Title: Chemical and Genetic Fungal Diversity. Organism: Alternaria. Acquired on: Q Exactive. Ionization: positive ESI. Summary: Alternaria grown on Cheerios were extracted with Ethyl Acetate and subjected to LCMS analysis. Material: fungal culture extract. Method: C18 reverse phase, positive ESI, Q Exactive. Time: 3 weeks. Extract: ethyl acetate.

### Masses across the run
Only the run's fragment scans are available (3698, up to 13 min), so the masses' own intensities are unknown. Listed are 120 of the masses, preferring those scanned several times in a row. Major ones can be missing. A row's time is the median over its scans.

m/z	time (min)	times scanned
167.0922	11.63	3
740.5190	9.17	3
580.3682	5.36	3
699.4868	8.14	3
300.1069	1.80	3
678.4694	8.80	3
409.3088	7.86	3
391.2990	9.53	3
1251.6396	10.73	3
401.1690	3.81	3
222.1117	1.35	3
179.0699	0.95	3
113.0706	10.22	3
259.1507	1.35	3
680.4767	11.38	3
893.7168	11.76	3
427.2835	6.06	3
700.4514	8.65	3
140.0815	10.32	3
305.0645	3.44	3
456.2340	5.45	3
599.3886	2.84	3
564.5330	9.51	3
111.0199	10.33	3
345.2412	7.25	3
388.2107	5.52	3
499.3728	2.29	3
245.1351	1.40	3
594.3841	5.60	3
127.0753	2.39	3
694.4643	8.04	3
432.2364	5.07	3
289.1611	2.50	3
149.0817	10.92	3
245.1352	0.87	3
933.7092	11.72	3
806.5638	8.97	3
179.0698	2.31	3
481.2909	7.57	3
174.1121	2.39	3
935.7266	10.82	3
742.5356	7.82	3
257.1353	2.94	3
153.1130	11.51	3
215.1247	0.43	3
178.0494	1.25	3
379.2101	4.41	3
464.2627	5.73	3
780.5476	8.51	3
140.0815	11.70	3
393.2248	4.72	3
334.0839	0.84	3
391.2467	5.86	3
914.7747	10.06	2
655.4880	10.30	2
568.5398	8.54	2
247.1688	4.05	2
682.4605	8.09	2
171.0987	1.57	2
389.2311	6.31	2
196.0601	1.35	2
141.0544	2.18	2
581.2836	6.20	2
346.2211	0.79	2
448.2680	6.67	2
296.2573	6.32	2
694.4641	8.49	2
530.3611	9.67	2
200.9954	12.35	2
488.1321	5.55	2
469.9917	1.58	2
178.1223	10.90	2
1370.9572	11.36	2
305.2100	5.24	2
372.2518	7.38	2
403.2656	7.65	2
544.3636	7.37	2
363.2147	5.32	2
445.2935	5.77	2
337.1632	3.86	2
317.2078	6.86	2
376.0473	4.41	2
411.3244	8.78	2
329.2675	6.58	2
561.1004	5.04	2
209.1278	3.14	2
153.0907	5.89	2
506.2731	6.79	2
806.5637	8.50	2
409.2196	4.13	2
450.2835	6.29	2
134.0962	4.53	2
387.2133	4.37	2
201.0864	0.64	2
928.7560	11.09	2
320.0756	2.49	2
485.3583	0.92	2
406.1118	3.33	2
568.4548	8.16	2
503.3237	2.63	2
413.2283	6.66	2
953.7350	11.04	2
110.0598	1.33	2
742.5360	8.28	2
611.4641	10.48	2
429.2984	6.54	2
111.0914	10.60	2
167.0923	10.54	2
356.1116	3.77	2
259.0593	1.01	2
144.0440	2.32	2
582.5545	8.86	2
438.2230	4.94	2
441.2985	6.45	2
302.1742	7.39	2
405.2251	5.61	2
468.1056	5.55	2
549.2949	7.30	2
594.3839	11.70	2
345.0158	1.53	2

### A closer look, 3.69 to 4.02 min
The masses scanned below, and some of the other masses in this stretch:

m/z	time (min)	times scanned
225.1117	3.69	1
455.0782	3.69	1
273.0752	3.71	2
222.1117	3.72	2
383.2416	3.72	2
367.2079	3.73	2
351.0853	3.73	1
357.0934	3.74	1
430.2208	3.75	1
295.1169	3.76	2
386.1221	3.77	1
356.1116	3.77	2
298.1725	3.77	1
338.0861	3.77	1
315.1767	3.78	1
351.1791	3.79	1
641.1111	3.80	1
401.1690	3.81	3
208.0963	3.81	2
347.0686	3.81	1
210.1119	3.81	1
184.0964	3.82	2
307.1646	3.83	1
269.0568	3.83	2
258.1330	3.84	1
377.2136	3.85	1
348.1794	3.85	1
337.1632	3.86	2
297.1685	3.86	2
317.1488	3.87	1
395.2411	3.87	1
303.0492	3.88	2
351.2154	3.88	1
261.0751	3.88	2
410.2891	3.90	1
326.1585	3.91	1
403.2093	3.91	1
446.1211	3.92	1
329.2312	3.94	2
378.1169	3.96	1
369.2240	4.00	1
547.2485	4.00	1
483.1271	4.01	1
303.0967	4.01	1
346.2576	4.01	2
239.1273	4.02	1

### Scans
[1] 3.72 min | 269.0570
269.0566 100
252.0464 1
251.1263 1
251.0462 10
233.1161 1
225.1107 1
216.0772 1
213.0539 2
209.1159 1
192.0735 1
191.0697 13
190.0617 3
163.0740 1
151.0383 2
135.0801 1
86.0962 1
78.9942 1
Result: Ion C13H14ClO4+, likely [M+H]+ of C13H13ClO4; structure open. Confidence 0.89. Likely class: Benzopyrans.
Peak formulas, by exact mass: 135.0801 C9H11O+; 151.0383 C8H7O3+; 163.0740 C10H11O2+; 190.0617 C11H10O3+•; 191.0697 C11H11O3+ (loss of C2H3ClO); 251.0462 C13H12ClO3+ (loss of H2O); 269.0566 precursor
Possible structures for C13H13ClO4 [M+H]+ (probability): Cc1cc(O)c2c(=O)cc(CC(O)CCl)oc2c1 (in silico) 0.05; Cc1cc(O)cc2oc(CC(O)CCl)cc(=O)c12 (in silico) 0.05; other 0.90

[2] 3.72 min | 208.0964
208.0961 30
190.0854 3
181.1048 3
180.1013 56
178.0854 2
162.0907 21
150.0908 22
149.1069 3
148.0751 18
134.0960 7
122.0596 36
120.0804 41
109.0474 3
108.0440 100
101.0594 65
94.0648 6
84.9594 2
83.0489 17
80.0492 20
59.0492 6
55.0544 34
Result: Composition C11H14NO3+; not identified further. Confidence 0.99.
Peak formulas, by exact mass: 55.0544 C4H7+; 59.0492 C3H7O+; 80.0492 C5H6N+; 83.0489 C5H7O+; 94.0648 C6H8N+; 101.0594 C5H9O2+; 108.0440 C6H6NO+; 120.0804 C8H10N+ (loss of C3H4O3); 122.0596 C7H8NO+ (loss of C4H6O2); 134.0960 C9H12N+ (loss of C2H2O3); 148.0751 C9H10NO+ (loss of C2H4O2); 150.0908 C9H12NO+ (loss of C2H2O2); 162.0907 C10H12NO+ (loss of CH2O2); 180.1013 C10H14NO2+ (loss of CO); 208.0961 precursor

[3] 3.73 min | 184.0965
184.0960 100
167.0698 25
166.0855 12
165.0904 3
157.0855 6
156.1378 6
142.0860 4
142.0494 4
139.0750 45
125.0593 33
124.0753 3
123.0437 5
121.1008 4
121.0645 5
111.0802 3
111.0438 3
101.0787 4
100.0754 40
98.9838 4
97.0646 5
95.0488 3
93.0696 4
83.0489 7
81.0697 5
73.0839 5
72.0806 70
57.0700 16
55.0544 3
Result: Ion C9H14NO3+, likely [M+H]+ of C9H13NO3; structure open. Confidence 0.86.
Peak formulas, by exact mass: 55.0544 C4H7+; 57.0700 C4H9+; 72.0806 C4H10N+; 81.0697 C6H9+; 83.0489 C5H7O+; 93.0696 C7H9+ (loss of C2H5NO3); 97.0646 C6H9O+ (loss of C3H5NO2); 100.0754 C5H10NO+ (loss of C4H4O2); 111.0438 C6H7O2+ (loss of C3H7NO); 111.0802 C7H11O+ (loss of C2H3NO2); 121.0645 C8H9O+ (loss of CH5NO2); 123.0437 C7H7O2+ (loss of C2H7NO); 124.0753 C7H10NO+ (loss of C2H4O2); 125.0593 C7H9O2+ (loss of C2H5NO); 139.0750 C8H11O2+ (loss of CH3NO); 142.0494 C6H8NO3+ (loss of C3H6); 142.0860 C7H12NO2+ (loss of C2H2O); 157.0855 C8H13O3+ (loss of HCN); 166.0855 C9H12NO2+ (loss of H2O); 167.0698 C9H11O3+ (loss of NH3); 184.0960 precursor
Possible structures for C9H13NO3 [M+H]+ (probability): 3-Aipta, CC(=O)C1=C(O)C(C(C)C)NC1=O 0.25; 5-ethyl-3-(1-hydroxyethylidene)piperidine-2,4-dione, CCC1CNC(=O)C(=C(C)O)C1=O 0.09; other 0.66

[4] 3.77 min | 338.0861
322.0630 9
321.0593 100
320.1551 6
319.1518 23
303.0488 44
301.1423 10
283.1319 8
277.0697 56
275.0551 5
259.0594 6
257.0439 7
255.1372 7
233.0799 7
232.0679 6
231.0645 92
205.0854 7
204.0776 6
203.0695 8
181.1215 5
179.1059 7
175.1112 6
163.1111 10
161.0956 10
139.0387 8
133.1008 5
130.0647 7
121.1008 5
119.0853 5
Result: [M+NH4]+ of C15H12O8; a weak lead is alternarian acid, COc1cc(O)c(C(=O)O)c(-c2c(C)cc(C(=O)O)oc2=O)c1 or something close to it. Confidence 0.55.
Peak formulas, by exact mass: 119.0853 C9H11+; 133.1008 C10H13+; 139.0387 C7H7O3+; 161.0956 C11H13O+; 175.1112 C12H15O+; 203.0695 C12H11O3+; 205.0854 C12H13O3+; 231.0645 C13H11O4+; 233.0799 C13H13O4+; 257.0439 C14H9O5+; 259.0594 C14H11O5+ (loss of CH5NO3); 275.0551 C14H11O6+ (loss of CH5NO2); 277.0697 C14H13O6+ (loss of CH3NO2); 303.0488 C15H11O7+ (loss of H2O + NH3); 321.0593 C15H13O8+ (loss of NH3)
Possible structures for C15H12O8 [M+NH4]+ (probability): alternarian acid, COc1cc(O)c(C(=O)O)c(-c2c(C)cc(C(=O)O)oc2=O)c1 0.20; COc1cc(O)cc(-c2c(C)cc(C(=O)O)oc2=O)c1C(=O)O 0.06; COc1cc(O)c(C(=O)O)c(-c2c(C)cc(=O)oc2C(=O)O)c1 0.04; other 0.70

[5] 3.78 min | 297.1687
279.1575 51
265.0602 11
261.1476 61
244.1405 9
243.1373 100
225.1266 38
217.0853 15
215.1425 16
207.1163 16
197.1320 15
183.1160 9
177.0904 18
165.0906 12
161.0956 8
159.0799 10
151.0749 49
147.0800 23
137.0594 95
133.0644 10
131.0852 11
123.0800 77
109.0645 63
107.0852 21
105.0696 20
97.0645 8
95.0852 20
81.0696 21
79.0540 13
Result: Composition C16H25O5+; not identified further. Confidence 1.00.
Peak formulas, by exact mass: 79.0540 C6H7+; 81.0696 C6H9+; 95.0852 C7H11+; 97.0645 C6H9O+; 105.0696 C8H9+; 107.0852 C8H11+; 109.0645 C7H9O+; 123.0800 C8H11O+; 131.0852 C10H11+; 133.0644 C9H9O+; 137.0594 C8H9O2+; 147.0800 C10H11O+; 151.0749 C9H11O2+; 159.0799 C11H11O+; 161.0956 C11H13O+; 165.0906 C10H13O2+; 177.0904 C11H13O2+; 183.1160 C14H15+; 197.1320 C15H17+; 207.1163 C16H15+; 215.1425 C15H19O+; 217.0853 C13H13O3+; 225.1266 C16H17O+; 243.1373 C16H19O2+ (loss of 3 H2O); 261.1476 C16H21O3+ (loss of 2 H2O); 279.1575 C16H23O4+ (loss of H2O)

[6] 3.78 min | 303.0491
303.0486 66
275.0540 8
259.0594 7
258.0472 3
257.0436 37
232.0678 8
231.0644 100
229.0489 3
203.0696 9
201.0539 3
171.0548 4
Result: Composition C15H11O7+; not identified further. May be an in-source fragment. Confidence 1.00.
Peak formulas, by exact mass: 203.0696 C12H11O3+ (loss of C3O4); 231.0644 C13H11O4+ (loss of C2O3); 257.0436 C14H9O5+ (loss of CH2O2); 259.0594 C14H11O5+ (loss of CO2); 275.0540 C14H11O6+ (loss of CO); 303.0486 precursor

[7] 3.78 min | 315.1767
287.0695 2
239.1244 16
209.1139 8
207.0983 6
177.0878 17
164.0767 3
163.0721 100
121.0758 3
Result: Composition C12H23N6O4+; not identified further. This ion alone may not settle the call. Confidence 0.93.
Peak formulas, by exact mass: 163.0721 C6H7N6+; 209.1139 C8H13N6O+; 239.1244 C9H15N6O2+ (loss of C3H8O2)

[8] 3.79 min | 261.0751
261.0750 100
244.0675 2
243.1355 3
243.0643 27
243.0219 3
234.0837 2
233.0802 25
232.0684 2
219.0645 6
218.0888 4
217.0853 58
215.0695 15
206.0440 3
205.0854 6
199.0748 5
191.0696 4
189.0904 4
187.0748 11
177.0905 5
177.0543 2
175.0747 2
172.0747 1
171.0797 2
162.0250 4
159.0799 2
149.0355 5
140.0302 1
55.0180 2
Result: Composition C14H13O5+; not identified further. May be an in-source fragment. Confidence 1.00.
Peak formulas, by exact mass: 177.0905 C11H13O2+ (loss of C3O3); 187.0748 C12H11O2+ (loss of C2H2O3); 189.0904 C12H13O2+ (loss of C2O3); 191.0696 C11H11O3+ (loss of C3H2O2); 199.0748 C13H11O2+ (loss of CH2O3); 205.0854 C12H13O3+ (loss of C2O2); 215.0695 C13H11O3+ (loss of CH2O2); 217.0853 C13H13O3+ (loss of CO2); 219.0645 C12H11O4+ (loss of C2H2O); 233.0802 C13H13O4+ (loss of CO); 243.0643 C14H11O4+ (loss of H2O); 261.0750 precursor

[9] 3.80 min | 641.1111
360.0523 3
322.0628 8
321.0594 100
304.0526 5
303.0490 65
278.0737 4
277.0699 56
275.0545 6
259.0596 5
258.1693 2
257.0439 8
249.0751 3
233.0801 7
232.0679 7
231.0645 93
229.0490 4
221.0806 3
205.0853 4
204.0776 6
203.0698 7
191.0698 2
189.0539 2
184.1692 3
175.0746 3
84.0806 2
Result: Appears at about the same time as scan 4, and together they fit one molecule, C15H12O8, as [M+NH4]+ there and [2M+H]+ here. The ion is then C30H25O16+.
Peak formulas, by exact mass: 203.0698 C12H11O3+; 205.0853 C12H13O3+; 231.0645 C13H11O4+; 233.0801 C13H13O4+; 257.0439 C14H9O5+; 259.0596 C14H11O5+; 275.0545 C14H11O6+; 277.0699 C14H13O6+; 303.0490 C15H11O7+; 321.0594 C15H13O8+

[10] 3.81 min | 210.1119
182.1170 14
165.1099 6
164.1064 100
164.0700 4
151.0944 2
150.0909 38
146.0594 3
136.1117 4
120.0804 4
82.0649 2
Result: Composition C11H16NO3+; not identified further. Confidence 1.00.
Peak formulas, by exact mass: 120.0804 C8H10N+ (loss of C3H6O3); 150.0909 C9H12NO+ (loss of C2H4O2); 164.1064 C10H14NO+ (loss of CH2O2); 182.1170 C10H16NO2+ (loss of CO)

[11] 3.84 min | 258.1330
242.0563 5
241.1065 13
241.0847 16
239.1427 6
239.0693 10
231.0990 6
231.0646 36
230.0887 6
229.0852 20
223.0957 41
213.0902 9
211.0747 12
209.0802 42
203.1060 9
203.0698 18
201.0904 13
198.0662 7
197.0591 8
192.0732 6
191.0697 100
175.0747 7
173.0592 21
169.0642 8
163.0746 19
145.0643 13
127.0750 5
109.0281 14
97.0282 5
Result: Composition C12H20NO5+; not identified further. Confidence 0.91.
Peak formulas, by exact mass: 97.0282 C5H5O2+; 109.0281 C6H5O2+; 127.0750 C7H11O2+; 145.0643 C10H9O+; 163.0746 C10H11O2+; 169.0642 C12H9O+; 173.0592 C11H9O2+; 175.0747 C11H11O2+; 191.0697 C11H11O3+; 209.0802 C11H13O4+; 223.0957 C12H15O4+ (loss of H2O + NH3); 241.1065 C12H17O5+ (loss of NH3)

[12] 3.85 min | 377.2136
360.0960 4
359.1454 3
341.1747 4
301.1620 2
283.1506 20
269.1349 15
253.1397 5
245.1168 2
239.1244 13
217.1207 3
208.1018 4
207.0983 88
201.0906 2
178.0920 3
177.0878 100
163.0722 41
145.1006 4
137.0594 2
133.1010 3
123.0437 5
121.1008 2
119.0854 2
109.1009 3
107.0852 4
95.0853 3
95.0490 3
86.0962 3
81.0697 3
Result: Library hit: COCN(CO)c1nc(N(COC)COC)nc(N(COC)COC)n1; C14H28N6O6; [M+H]+.
Peak formulas, by exact mass: 81.0697 C6H9+; 95.0490 C6H7O+; 95.0853 C7H11+; 107.0852 C8H11+; 109.1009 C8H13+; 119.0854 C9H11+; 133.1010 C10H13+; 163.0722 C6H7N6+; 177.0878 C7H9N6+; 207.0983 C8H11N6O+; 253.1397 C9H21N2O6+; 283.1506 C11H19N6O3+; 301.1620 C11H21N6O4+ (loss of C3H8O2)

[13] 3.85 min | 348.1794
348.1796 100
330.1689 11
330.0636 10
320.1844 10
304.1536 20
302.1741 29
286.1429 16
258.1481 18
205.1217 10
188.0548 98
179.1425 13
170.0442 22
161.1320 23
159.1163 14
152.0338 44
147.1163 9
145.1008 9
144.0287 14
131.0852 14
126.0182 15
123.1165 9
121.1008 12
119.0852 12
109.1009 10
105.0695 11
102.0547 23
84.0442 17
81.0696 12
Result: Ion C19H26NO5+, likely [M+H]+ of C19H25NO5; structure open. Confidence 0.96.
Peak formulas, by exact mass: 81.0696 C6H9+; 84.0442 C4H6NO+; 102.0547 C4H8NO2+; 105.0695 C8H9+; 109.1009 C8H13+; 119.0852 C9H11+; 123.1165 C9H15+; 126.0182 C5H4NO3+; 131.0852 C10H11+; 144.0287 C5H6NO4+; 145.1008 C11H13+; 147.1163 C11H15+; 152.0338 C7H6NO3+; 159.1163 C12H15+; 161.1320 C12H17+; 170.0442 C7H8NO4+; 179.1425 C12H19O+; 188.0548 C7H10NO5+; 205.1217 C13H17O2+; 258.1481 C16H20NO2+ (loss of C3H6O3); 286.1429 C17H20NO3+ (loss of C2H6O2); 302.1741 C18H24NO3+ (loss of CH2O2); 304.1536 C17H22NO4+ (loss of C2H4O); 320.1844 C18H26NO4+ (loss of CO); 330.1689 C19H24NO4+ (loss of H2O); 348.1796 precursor

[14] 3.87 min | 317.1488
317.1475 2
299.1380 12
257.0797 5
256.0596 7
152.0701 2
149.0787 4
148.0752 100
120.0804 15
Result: Best ion formula, uncertain: C17H21N2O4+. Confidence 0.81.
Peak formulas, by exact mass: 120.0804 C8H10N+; 148.0752 C9H10NO+; 257.0797 C15H13O4+ (loss of C2H8N2); 299.1380 C17H19N2O3+ (loss of H2O); 317.1475 precursor

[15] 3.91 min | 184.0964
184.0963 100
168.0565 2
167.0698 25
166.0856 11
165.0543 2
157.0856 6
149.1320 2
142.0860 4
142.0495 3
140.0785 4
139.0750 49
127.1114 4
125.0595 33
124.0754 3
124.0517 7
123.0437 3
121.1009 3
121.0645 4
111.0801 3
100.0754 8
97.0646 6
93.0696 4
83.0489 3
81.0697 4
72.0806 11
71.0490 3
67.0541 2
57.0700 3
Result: Ion C9H14NO3+, likely [M+H]+ of C9H13NO3; structure open. Confidence 0.90.
Peak formulas, by exact mass: 57.0700 C4H9+; 67.0541 C5H7+; 71.0490 C4H7O+; 72.0806 C4H10N+; 81.0697 C6H9+; 83.0489 C5H7O+; 93.0696 C7H9+ (loss of C2H5NO3); 97.0646 C6H9O+ (loss of C3H5NO2); 100.0754 C5H10NO+ (loss of C4H4O2); 111.0801 C7H11O+ (loss of C2H3NO2); 121.0645 C8H9O+ (loss of CH5NO2); 123.0437 C7H7O2+ (loss of C2H7NO); 124.0517 C7H8O2+•; 124.0754 C7H10NO+ (loss of C2H4O2); 125.0595 C7H9O2+ (loss of C2H5NO); 139.0750 C8H11O2+ (loss of CH3NO); 142.0495 C6H8NO3+ (loss of C3H6); 142.0860 C7H12NO2+ (loss of C2H2O); 157.0856 C8H13O3+ (loss of HCN); 166.0856 C9H12NO2+ (loss of H2O); 167.0698 C9H11O3+ (loss of NH3); 184.0963 precursor
Possible structures for C9H13NO3 [M+H]+ (probability): 3-Aipta, CC(=O)C1=C(O)C(C(C)C)NC1=O 0.15; other 0.85

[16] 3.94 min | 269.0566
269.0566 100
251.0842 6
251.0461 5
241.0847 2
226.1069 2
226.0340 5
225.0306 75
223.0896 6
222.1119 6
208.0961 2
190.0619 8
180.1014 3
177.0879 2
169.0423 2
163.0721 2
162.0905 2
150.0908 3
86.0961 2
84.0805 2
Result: Ion C13H14ClO4+, likely [M+H]+ of C13H13ClO4; structure open. Confidence 0.95.
Peak formulas, by exact mass: 190.0619 C11H10O3+•; 225.0306 C11H10ClO3+ (loss of C2H4O); 251.0461 C13H12ClO3+ (loss of H2O); 269.0566 precursor

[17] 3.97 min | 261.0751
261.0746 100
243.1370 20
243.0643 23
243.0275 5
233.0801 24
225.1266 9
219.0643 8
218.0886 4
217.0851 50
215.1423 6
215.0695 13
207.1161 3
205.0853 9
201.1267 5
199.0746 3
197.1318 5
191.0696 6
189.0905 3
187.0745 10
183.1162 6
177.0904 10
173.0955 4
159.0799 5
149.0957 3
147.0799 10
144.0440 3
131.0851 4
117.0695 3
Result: Composition C14H13O5+; not identified further. Confidence 0.99.
Peak formulas, by exact mass: 117.0695 C9H9+; 131.0851 C10H11+; 147.0799 C10H11O+; 159.0799 C11H11O+; 173.0955 C12H13O+ (loss of C2O4); 177.0904 C11H13O2+ (loss of C3O3); 187.0745 C12H11O2+ (loss of C2H2O3); 189.0905 C12H13O2+ (loss of C2O3); 191.0696 C11H11O3+ (loss of C3H2O2); 199.0746 C13H11O2+ (loss of CH2O3); 205.0853 C12H13O3+ (loss of C2O2); 215.0695 C13H11O3+ (loss of CH2O2); 217.0851 C13H13O3+ (loss of CO2); 219.0643 C12H11O4+ (loss of C2H2O); 233.0801 C13H13O4+ (loss of CO); 243.0643 C14H11O4+ (loss of H2O); 261.0746 precursor

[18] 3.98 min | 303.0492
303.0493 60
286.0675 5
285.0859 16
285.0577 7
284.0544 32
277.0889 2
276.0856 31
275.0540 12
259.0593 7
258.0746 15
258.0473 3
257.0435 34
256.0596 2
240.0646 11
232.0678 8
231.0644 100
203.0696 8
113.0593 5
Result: Composition C15H11O7+; not identified further. A better scan would help confirm this. Confidence 0.95.
Peak formulas, by exact mass: 203.0696 C12H11O3+ (loss of C3O4); 231.0644 C13H11O4+ (loss of C2O3); 257.0435 C14H9O5+ (loss of CH2O2); 259.0593 C14H11O5+ (loss of CO2); 275.0540 C14H11O6+ (loss of CO); 303.0493 precursor

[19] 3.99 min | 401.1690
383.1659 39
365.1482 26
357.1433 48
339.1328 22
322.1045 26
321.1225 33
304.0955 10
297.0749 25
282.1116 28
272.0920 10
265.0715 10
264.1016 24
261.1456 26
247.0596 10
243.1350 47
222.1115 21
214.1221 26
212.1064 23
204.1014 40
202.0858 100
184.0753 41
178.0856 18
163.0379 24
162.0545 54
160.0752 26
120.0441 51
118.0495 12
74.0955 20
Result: Neutral losses: 2 H2O to 365.1482. By mass alone: 118.0495 C4H8NO3+.

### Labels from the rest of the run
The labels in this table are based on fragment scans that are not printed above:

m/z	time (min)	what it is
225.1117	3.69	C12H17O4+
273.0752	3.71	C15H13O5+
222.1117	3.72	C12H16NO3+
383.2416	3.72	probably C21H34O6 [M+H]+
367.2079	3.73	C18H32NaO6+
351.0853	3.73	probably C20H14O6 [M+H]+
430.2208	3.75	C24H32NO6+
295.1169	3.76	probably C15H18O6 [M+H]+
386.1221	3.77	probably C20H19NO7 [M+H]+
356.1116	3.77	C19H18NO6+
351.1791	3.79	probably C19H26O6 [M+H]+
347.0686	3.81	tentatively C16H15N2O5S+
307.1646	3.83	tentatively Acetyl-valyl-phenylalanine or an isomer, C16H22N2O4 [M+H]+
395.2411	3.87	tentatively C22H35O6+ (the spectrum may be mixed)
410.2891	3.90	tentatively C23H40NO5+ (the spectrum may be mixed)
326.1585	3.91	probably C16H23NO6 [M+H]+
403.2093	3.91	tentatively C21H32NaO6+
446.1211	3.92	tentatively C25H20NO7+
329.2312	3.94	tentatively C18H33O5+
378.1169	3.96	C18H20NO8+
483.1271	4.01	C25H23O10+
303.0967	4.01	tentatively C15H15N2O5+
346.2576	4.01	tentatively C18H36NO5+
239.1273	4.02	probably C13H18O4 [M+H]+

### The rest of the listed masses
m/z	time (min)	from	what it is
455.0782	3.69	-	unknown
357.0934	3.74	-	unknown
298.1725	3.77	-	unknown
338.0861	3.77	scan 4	tentatively alternarian acid or an isomer, C15H12O8 [M+NH4]+
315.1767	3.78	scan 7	probably C12H23N6O4+
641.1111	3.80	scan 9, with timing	probably [2M+H]+ of the molecule that gives 338.0861 (tentatively alternarian acid or an isomer)
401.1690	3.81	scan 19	unknown
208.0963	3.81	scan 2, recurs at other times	C11H14NO3+ (perhaps background, or a peak's tail)
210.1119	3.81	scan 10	C11H16NO3+
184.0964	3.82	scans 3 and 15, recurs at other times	probably C9H13NO3 [M+H]+ (perhaps background, or a peak's tail)
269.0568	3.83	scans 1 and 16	probably C13H13ClO4 [M+H]+
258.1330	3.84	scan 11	C12H20NO5+
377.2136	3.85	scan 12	putatively COCN(CO)c1nc(N(COC)COC)nc(N(COC)COC)n1, C14H28N6O6 [M+H]+, usually a lab contaminant
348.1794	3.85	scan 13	probably C19H25NO5 [M+H]+
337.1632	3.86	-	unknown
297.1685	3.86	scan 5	C16H25O5+
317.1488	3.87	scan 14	tentatively C17H21N2O4+
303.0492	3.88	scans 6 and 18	C15H11O7+
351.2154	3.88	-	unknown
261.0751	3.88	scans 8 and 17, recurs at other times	C14H13O5+ (perhaps background, or a peak's tail)
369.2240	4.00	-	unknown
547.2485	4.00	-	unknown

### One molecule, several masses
- At 3.77 min, 2 masses probably come from one molecule, tentatively alternarian acid or an isomer (C15H12O8): 338.0861 [M+NH4]+ and 641.1111 [2M+H]+.